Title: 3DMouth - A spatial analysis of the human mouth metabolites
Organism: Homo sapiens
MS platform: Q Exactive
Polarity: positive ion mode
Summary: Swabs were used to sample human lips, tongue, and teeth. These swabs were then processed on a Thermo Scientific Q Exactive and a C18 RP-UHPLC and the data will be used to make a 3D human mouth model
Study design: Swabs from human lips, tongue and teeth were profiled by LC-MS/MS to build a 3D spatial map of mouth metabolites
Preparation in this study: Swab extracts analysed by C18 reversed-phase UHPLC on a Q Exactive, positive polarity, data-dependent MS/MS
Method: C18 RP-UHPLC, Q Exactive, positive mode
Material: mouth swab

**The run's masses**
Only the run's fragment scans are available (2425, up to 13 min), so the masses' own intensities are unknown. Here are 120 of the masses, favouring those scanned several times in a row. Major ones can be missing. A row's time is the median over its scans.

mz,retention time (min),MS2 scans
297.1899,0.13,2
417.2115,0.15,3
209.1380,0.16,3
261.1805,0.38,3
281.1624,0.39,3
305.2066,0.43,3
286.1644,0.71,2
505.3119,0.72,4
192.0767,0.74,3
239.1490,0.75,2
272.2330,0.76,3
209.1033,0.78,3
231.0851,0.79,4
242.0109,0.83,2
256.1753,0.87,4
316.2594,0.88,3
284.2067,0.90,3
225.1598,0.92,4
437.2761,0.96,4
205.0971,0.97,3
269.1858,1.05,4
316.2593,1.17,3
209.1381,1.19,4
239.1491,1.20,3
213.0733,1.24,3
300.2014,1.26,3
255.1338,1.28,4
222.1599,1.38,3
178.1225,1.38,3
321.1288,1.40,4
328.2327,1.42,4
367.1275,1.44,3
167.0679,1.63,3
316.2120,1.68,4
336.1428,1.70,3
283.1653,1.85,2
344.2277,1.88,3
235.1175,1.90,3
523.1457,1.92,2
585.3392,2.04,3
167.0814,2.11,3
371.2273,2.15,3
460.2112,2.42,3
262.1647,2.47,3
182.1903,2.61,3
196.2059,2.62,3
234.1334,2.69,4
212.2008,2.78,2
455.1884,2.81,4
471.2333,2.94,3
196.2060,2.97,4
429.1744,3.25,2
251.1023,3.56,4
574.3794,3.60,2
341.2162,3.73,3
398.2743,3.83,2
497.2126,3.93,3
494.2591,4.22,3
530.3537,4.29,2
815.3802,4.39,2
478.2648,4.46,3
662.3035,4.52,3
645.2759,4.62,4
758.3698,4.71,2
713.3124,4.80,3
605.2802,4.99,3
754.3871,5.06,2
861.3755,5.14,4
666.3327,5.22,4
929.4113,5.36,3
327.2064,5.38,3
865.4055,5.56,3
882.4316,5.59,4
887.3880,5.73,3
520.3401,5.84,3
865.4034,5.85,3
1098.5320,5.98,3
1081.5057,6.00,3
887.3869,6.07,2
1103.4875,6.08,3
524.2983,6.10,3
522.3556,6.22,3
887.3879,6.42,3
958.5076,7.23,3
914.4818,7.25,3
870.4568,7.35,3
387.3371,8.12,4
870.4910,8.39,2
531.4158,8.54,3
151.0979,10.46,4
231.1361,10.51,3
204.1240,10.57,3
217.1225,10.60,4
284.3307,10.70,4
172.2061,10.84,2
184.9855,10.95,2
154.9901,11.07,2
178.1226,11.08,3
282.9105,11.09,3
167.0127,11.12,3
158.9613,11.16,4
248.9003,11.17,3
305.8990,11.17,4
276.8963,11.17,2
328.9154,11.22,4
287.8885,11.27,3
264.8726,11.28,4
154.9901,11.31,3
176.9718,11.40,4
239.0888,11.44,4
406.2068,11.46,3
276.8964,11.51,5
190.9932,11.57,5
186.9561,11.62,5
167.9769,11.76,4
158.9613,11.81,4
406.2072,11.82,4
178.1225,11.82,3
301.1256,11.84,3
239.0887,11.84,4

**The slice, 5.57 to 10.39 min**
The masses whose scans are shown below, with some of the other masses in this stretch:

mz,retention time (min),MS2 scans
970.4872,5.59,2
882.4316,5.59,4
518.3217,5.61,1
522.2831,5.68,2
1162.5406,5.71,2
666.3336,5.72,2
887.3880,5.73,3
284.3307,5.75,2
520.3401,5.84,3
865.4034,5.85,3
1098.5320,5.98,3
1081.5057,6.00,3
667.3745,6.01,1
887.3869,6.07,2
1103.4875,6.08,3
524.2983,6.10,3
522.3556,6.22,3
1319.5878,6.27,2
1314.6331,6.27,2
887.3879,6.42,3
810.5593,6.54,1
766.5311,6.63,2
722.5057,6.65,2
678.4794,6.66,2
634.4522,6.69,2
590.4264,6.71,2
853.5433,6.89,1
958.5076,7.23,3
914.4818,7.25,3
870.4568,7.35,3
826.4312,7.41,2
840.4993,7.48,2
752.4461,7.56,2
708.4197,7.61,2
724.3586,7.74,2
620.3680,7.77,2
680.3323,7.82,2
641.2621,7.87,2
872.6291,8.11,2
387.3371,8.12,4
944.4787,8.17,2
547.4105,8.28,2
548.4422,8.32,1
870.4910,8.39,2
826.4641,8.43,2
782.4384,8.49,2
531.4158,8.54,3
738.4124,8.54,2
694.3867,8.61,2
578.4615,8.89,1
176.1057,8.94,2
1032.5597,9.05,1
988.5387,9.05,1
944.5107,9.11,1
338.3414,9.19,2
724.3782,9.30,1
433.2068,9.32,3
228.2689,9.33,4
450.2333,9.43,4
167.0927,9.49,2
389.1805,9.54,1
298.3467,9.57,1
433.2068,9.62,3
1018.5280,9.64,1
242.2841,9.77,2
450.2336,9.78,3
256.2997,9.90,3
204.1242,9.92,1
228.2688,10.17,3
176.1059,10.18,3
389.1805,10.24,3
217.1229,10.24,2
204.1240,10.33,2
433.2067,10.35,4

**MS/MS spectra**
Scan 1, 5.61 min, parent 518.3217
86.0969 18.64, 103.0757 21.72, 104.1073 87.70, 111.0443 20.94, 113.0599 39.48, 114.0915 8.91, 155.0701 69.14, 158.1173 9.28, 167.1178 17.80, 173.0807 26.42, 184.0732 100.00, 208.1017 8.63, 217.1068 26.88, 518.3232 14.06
Fragments are those of a lysophosphatidylcholine. Mass fits LPC 18:3, C26H48NO7P, as [M+H]+.

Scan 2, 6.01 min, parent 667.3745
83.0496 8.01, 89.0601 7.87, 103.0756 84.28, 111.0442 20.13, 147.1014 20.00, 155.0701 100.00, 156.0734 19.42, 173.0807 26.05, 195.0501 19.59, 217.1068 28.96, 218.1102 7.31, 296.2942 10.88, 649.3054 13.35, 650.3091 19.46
Low-mass fragments fit 89.0601 C4H9O2+, 83.0496 C5H7O+.

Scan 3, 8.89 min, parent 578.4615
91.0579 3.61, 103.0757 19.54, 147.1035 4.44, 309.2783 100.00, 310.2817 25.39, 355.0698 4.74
Ion C31H64NO8+, likely [M+NH4]+ of C31H60O8; structure open. Another ion of the same compound would help confirm this.

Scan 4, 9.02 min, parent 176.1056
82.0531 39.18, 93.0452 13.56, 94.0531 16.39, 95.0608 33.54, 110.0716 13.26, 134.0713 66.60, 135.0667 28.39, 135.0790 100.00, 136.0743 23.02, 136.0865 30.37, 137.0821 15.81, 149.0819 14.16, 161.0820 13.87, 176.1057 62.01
Low-mass fragments fit 136.0865 C7H10N3+, 134.0713 C7H8N3+.

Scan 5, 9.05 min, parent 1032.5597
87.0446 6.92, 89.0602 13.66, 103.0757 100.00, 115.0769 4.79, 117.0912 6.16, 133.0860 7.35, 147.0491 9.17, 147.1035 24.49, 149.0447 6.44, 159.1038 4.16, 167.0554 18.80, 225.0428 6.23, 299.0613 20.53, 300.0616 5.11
Low-mass fragments fit 89.0602 C4H9O2+, 87.0446 C4H7O2+.

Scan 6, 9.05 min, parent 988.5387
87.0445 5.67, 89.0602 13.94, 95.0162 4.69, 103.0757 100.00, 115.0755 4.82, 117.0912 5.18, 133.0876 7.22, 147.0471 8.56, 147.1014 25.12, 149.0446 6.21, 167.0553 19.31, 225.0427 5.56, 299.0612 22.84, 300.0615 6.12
Low-mass fragments fit 89.0602 C4H9O2+, 87.0445 C4H7O2+.

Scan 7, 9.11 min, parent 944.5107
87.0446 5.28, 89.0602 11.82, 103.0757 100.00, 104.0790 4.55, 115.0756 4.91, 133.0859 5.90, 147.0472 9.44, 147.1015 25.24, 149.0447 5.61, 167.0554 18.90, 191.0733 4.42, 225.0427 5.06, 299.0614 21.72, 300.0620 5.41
Low-mass fragments fit 89.0602 C4H9O2+, 87.0446 C4H7O2+.

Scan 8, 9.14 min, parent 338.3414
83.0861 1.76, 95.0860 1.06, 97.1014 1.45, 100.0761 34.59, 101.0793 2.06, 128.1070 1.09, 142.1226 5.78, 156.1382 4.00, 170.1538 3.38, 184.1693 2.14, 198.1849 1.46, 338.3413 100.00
Peaks explained: 170.1538 C10H20NO+, 156.1382 C9H18NO+, 142.1226 C8H16NO+, 100.0761 C5H10NO+. Ion C22H44NO+, likely [M+H]+ of C22H43NO; structure open. Likely class: Fatty Acyls.

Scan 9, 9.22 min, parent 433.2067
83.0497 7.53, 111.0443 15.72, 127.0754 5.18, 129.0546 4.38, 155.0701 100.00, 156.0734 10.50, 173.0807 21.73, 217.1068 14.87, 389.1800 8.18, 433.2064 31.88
[M+H]+ of C20H32O10; best candidate, uncertain: 1,4,7,14,17,20-hexaoxacyclohexacosane-8,13,21,26-tetrone, O=C1CCCCC(=O)OCCOCCOC(=O)CCCCC(=O)OCCOCCO1.
Structure candidates for C20H32O10 [M+H]+, most likely first:
  1,4,7,14,17,20-hexaoxacyclohexacosane-8,13,21,26-tetrone, O=C1CCCCC(=O)OCCOCCOC(=O)CCCCC(=O)OCCOCCO1: 0.67
  not listed: 0.33

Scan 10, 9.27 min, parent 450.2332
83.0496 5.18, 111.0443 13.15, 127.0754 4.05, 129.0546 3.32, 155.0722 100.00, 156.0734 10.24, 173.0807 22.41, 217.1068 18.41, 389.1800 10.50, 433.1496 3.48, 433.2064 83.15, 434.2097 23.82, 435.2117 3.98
Neutral losses: NH3 to 433.2064. The ion is C20H36NO10+.

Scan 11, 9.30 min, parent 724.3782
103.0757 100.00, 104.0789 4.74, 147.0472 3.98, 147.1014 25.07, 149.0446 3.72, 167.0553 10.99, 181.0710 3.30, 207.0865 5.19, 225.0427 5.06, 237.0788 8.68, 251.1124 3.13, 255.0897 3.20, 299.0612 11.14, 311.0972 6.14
Candidate ion formulas, none certain: C33H58NO16+ 0.08.

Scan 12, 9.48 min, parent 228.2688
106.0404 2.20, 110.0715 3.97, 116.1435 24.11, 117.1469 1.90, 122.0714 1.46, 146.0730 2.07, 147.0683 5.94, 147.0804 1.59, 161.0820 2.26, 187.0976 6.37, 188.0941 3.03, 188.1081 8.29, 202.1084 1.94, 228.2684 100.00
The ion is C15H34N+.

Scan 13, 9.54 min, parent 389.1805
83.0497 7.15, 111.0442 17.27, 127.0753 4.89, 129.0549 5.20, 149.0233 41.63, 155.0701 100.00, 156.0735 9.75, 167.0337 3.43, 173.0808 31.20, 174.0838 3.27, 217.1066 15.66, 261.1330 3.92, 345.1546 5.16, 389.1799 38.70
Peaks explained: 217.1066 C10H17O5+, 173.0808 C8H13O4+, 149.0233 C8H5O3+, 129.0549 C6H9O3+, 111.0442 C6H7O2+, 83.0497 C5H7O+. [M+H]+ of C18H28O9; best candidate, uncertain: 1,4,7,14,17-pentaoxacyclotricosane-8,13,18,23-tetrone, O=C1CCCCC(=O)OCCOC(=O)CCCCC(=O)OCCOCCO1.
Structure candidates for C18H28O9 [M+H]+, most likely first:
  1,4,7,14,17-pentaoxacyclotricosane-8,13,18,23-tetrone, O=C1CCCCC(=O)OCCOC(=O)CCCCC(=O)OCCOCCO1: 0.65
  not listed: 0.35

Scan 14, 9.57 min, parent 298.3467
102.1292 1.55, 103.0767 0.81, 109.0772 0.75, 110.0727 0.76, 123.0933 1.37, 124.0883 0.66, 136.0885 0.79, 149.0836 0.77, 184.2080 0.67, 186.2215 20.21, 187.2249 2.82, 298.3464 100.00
The ion is C20H44N+. A better scan would help confirm this.

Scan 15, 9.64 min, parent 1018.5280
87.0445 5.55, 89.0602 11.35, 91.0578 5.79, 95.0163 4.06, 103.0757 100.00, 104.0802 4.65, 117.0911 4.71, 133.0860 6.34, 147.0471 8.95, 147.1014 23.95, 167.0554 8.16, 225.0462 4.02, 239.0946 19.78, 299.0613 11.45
Low-mass fragments fit 89.0602 C4H9O2+, 87.0445 C4H7O2+.

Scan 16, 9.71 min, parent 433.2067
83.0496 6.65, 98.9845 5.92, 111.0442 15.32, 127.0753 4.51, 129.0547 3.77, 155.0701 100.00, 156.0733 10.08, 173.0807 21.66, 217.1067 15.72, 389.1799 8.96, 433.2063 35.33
[M+H]+ of C20H32O10; best candidate, uncertain: 1,4,7,14,17,20-hexaoxacyclohexacosane-8,13,21,26-tetrone, O=C1CCCCC(=O)OCCOCCOC(=O)CCCCC(=O)OCCOCCO1. Likely class: Carboxylic acids and derivatives.
Structure candidates for C20H32O10 [M+H]+, most likely first:
  1,4,7,14,17,20-hexaoxacyclohexacosane-8,13,21,26-tetrone, O=C1CCCCC(=O)OCCOCCOC(=O)CCCCC(=O)OCCOCCO1: 0.67
  not listed: 0.33

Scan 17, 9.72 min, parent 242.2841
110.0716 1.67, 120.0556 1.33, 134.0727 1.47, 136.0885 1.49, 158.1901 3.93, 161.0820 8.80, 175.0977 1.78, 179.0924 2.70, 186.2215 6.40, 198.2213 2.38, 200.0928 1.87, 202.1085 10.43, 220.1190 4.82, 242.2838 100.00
Neutral losses: C4H8 to 186.2215. Fragment formulas: 186.2215 C12H28N+, 158.1901 C10H24N+. Tentative composition C16H36N+.

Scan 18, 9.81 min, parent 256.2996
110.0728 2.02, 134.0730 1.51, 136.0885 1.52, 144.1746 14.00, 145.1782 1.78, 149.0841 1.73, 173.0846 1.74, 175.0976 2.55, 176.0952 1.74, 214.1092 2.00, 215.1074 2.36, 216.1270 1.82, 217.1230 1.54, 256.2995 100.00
The ion is C17H38N+. A better scan would help confirm this.

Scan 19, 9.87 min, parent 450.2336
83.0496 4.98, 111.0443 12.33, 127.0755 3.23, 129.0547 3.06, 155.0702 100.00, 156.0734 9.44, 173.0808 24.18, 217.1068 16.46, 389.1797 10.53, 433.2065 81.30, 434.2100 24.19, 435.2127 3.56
Neutral losses: NH3 to 433.2065. Likely 1,4,7,14,17,20-hexaoxacyclohexacosane-8,13,21,26-tetrone, O=C1CCCCC(=O)OCCOCCOC(=O)CCCCC(=O)OCCOCCO1 (C20H32O10, [M+NH4]+).
Structure candidates for C20H32O10 [M+NH4]+, most likely first:
  1,4,7,14,17,20-hexaoxacyclohexacosane-8,13,21,26-tetrone, O=C1CCCCC(=O)OCCOCCOC(=O)CCCCC(=O)OCCOCCO1: 0.74
  not listed: 0.26

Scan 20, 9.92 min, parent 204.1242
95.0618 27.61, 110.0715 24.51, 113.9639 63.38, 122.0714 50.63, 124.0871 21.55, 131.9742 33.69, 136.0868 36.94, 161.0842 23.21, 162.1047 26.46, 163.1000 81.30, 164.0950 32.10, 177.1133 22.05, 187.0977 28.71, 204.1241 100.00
Neutral losses: NH3 to 187.0977, HCN to 177.1133. The ion is C10H14N5+. A better scan would help confirm this.

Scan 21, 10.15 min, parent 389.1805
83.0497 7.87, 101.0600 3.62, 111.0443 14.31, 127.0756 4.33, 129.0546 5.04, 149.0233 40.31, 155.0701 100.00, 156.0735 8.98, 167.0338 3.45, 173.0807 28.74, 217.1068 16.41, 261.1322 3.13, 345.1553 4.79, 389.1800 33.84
[M+H]+ of C18H28O9; best candidate, uncertain: 1,4,7,14,17-pentaoxacyclotricosane-8,13,18,23-tetrone, O=C1CCCCC(=O)OCCOC(=O)CCCCC(=O)OCCOCCO1.
Structure candidates for C18H28O9 [M+H]+, most likely first:
  1,4,7,14,17-pentaoxacyclotricosane-8,13,18,23-tetrone, O=C1CCCCC(=O)OCCOC(=O)CCCCC(=O)OCCOCCO1: 0.65
  not listed: 0.35

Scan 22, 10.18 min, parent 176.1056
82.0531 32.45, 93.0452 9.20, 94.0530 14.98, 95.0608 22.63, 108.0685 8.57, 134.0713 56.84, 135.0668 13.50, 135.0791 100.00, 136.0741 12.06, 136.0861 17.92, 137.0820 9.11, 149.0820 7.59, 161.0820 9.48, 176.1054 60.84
Low-mass fragments fit 134.0713 C7H8N3+.

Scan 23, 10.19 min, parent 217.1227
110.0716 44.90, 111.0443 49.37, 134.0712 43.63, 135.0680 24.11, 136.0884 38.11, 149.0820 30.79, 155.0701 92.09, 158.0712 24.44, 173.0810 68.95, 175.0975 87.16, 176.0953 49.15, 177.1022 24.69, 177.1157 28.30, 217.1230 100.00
Tentative composition C14H17O2+. This spectrum alone may not be enough to confirm it. Some main peaks are unassigned, so the spectrum may be mixed.

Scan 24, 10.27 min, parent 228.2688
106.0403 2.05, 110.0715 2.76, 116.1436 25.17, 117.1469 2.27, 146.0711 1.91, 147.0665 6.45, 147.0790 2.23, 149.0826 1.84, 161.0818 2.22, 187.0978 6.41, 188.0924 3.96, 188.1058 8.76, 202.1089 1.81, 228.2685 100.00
The ion is C15H34N+.

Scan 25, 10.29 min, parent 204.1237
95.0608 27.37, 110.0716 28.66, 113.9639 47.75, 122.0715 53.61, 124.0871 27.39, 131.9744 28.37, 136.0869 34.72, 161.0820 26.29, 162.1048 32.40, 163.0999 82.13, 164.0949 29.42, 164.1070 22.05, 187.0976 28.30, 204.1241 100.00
Neutral losses: NH3 to 187.0976. Tentative composition C10H14N5+. A better scan would help confirm this.

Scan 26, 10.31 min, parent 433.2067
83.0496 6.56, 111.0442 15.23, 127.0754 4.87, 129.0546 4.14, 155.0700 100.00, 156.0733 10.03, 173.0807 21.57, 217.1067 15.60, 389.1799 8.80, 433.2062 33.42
Fragments: 389.1799 C18H29O9+, 217.1067 C10H17O5+, 173.0807 C8H13O4+, 127.0754 C7H11O2+, 111.0442 C6H7O2+, 83.0496 C5H7O+. [M+H]+ of C20H32O10; best candidate, uncertain: 1,4,7,14,17,20-hexaoxacyclohexacosane-8,13,21,26-tetrone, O=C1CCCCC(=O)OCCOCCOC(=O)CCCCC(=O)OCCOCCO1.
Structure candidates for C20H32O10 [M+H]+, most likely first:
  1,4,7,14,17,20-hexaoxacyclohexacosane-8,13,21,26-tetrone, O=C1CCCCC(=O)OCCOCCOC(=O)CCCCC(=O)OCCOCCO1: 0.67
  not listed: 0.33

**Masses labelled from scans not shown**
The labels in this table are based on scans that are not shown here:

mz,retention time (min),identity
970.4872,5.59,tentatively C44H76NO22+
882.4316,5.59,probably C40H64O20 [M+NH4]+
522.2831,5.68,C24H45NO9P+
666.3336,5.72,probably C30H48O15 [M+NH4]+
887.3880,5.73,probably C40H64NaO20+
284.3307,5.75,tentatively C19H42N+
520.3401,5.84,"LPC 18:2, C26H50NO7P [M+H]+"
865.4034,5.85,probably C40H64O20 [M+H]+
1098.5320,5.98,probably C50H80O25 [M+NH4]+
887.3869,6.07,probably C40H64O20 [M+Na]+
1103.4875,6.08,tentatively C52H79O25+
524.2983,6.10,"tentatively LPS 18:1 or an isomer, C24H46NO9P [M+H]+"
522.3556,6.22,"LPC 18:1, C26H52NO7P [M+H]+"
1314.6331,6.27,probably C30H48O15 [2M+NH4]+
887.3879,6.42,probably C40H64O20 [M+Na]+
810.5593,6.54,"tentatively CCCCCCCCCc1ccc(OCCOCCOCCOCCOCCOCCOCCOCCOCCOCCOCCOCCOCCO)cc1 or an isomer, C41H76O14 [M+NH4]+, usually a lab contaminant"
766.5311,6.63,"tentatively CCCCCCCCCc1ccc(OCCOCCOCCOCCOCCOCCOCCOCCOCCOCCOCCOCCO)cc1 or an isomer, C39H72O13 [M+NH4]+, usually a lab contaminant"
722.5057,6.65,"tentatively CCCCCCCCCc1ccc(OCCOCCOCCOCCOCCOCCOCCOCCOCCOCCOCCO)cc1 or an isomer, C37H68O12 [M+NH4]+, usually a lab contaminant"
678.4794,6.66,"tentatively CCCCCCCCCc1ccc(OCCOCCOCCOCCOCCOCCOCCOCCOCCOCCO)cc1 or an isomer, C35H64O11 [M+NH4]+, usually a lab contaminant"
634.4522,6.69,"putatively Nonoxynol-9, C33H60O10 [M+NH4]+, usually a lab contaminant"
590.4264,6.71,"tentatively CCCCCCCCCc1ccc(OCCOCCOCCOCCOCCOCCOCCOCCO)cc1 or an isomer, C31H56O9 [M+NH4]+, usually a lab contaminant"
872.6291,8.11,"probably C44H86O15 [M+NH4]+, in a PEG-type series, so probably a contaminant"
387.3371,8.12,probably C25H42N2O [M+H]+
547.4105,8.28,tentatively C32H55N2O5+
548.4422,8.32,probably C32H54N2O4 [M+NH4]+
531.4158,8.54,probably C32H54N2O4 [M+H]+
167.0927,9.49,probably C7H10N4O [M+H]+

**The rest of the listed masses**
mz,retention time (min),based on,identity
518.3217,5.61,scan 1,"LPC 18:3, C26H48NO7P [M+H]+"
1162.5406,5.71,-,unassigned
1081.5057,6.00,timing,probably [M+H]+ of the molecule that gives 1098.5320 (C50H80O25)
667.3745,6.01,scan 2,unassigned
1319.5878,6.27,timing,probably [2M+Na]+ of the molecule that gives 1314.6331 (C30H48O15)
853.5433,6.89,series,"likely an ethoxylated polymer, in a series 44.026 Da apart in neutral mass"
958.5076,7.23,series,"likely an ethoxylated polymer, in a series 44.026 Da apart in neutral mass"
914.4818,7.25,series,"likely an ethoxylated polymer, in a series 44.026 Da apart in neutral mass"
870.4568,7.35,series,"likely an ethoxylated polymer, in a series 44.026 Da apart in neutral mass"
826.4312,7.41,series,"likely an ethoxylated polymer, in a series 44.026 Da apart in neutral mass"
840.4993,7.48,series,"likely an ethoxylated polymer, in a series 44.026 Da apart in neutral mass"
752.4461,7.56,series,"likely an ethoxylated polymer, in a series 44.026 Da apart in neutral mass"
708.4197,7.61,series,"likely an ethoxylated polymer, in a series 44.026 Da apart in neutral mass"
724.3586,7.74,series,"likely an ethoxylated polymer, in a series 44.026 Da apart in neutral mass"
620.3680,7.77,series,"likely an ethoxylated polymer, in a series 44.026 Da apart in neutral mass"
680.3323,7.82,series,"likely an ethoxylated polymer, in a series 44.026 Da apart in neutral mass"
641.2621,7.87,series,"likely an ethoxylated polymer, in a series 44.026 Da apart in neutral mass"
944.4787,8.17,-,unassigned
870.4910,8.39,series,"likely an ethoxylated polymer, in a series 44.026 Da apart in neutral mass"
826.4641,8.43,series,"likely an ethoxylated polymer, in a series 44.026 Da apart in neutral mass"
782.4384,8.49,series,"likely an ethoxylated polymer, in a series 44.026 Da apart in neutral mass"
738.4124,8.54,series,"likely an ethoxylated polymer, in a series 44.026 Da apart in neutral mass"
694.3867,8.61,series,"likely an ethoxylated polymer, in a series 44.026 Da apart in neutral mass"
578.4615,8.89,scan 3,probably C31H60O8 [M+NH4]+
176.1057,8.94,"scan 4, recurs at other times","unassigned (perhaps background, or a peak's tail)"
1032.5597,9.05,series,"likely an ethoxylated polymer, in a series 44.026 Da apart in neutral mass"
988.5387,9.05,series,"likely an ethoxylated polymer, in a series 44.026 Da apart in neutral mass"
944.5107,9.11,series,"likely an ethoxylated polymer, in a series 44.026 Da apart in neutral mass"
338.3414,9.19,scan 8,probably C22H43NO [M+H]+
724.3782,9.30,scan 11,unassigned
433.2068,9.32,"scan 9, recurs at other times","tentatively 1,4,7,14,17,20-hexaoxacyclohexacosane-8,13,21,26-tetrone, C20H32O10 [M+H]+, usually a lab contaminant (perhaps background, or a peak's tail)"
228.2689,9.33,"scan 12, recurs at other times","probably C15H34N+ (perhaps background, or a peak's tail)"
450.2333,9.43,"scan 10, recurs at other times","C20H36NO10+ (perhaps background, or a peak's tail)"
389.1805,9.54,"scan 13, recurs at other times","tentatively 1,4,7,14,17-pentaoxacyclotricosane-8,13,18,23-tetrone, C18H28O9 [M+H]+, usually a lab contaminant (perhaps background, or a peak's tail)"
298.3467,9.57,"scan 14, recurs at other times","probably C20H44N+ (perhaps background, or a peak's tail)"
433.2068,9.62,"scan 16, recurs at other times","tentatively 1,4,7,14,17,20-hexaoxacyclohexacosane-8,13,21,26-tetrone, C20H32O10 [M+H]+, usually a lab contaminant (perhaps background, or a peak's tail)"
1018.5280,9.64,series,"likely an ethoxylated polymer, in a series 44.026 Da apart in neutral mass"
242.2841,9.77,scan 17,tentatively C16H36N+
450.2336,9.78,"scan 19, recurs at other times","likely 1,4,7,14,17,20-hexaoxacyclohexacosane-8,13,21,26-tetrone, C20H32O10 [M+NH4]+, usually a lab contaminant (perhaps background, or a peak's tail)"
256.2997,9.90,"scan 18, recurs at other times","probably C17H38N+ (perhaps background, or a peak's tail)"
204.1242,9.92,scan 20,probably C10H14N5+
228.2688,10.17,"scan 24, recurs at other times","probably C15H34N+ (perhaps background, or a peak's tail)"
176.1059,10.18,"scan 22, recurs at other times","unassigned (perhaps background, or a peak's tail)"
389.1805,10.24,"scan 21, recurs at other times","tentatively 1,4,7,14,17-pentaoxacyclotricosane-8,13,18,23-tetrone, C18H28O9 [M+H]+, usually a lab contaminant (perhaps background, or a peak's tail)"
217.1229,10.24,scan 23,tentatively C14H17O2+ (the spectrum may be mixed)
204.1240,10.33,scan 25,tentatively C10H14N5+
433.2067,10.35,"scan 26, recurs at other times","tentatively 1,4,7,14,17,20-hexaoxacyclohexacosane-8,13,21,26-tetrone, C20H32O10 [M+H]+, usually a lab contaminant (perhaps background, or a peak's tail)"

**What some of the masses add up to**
- At 5.98 min, 2 masses probably come from one molecule, C50H80O25: 1098.5320 [M+NH4]+ and 1081.5057 [M+H]+.
- At 6.27 min, 2 masses probably come from one molecule, C30H48O15: 1314.6331 [2M+NH4]+ and 1319.5878 [2M+Na]+.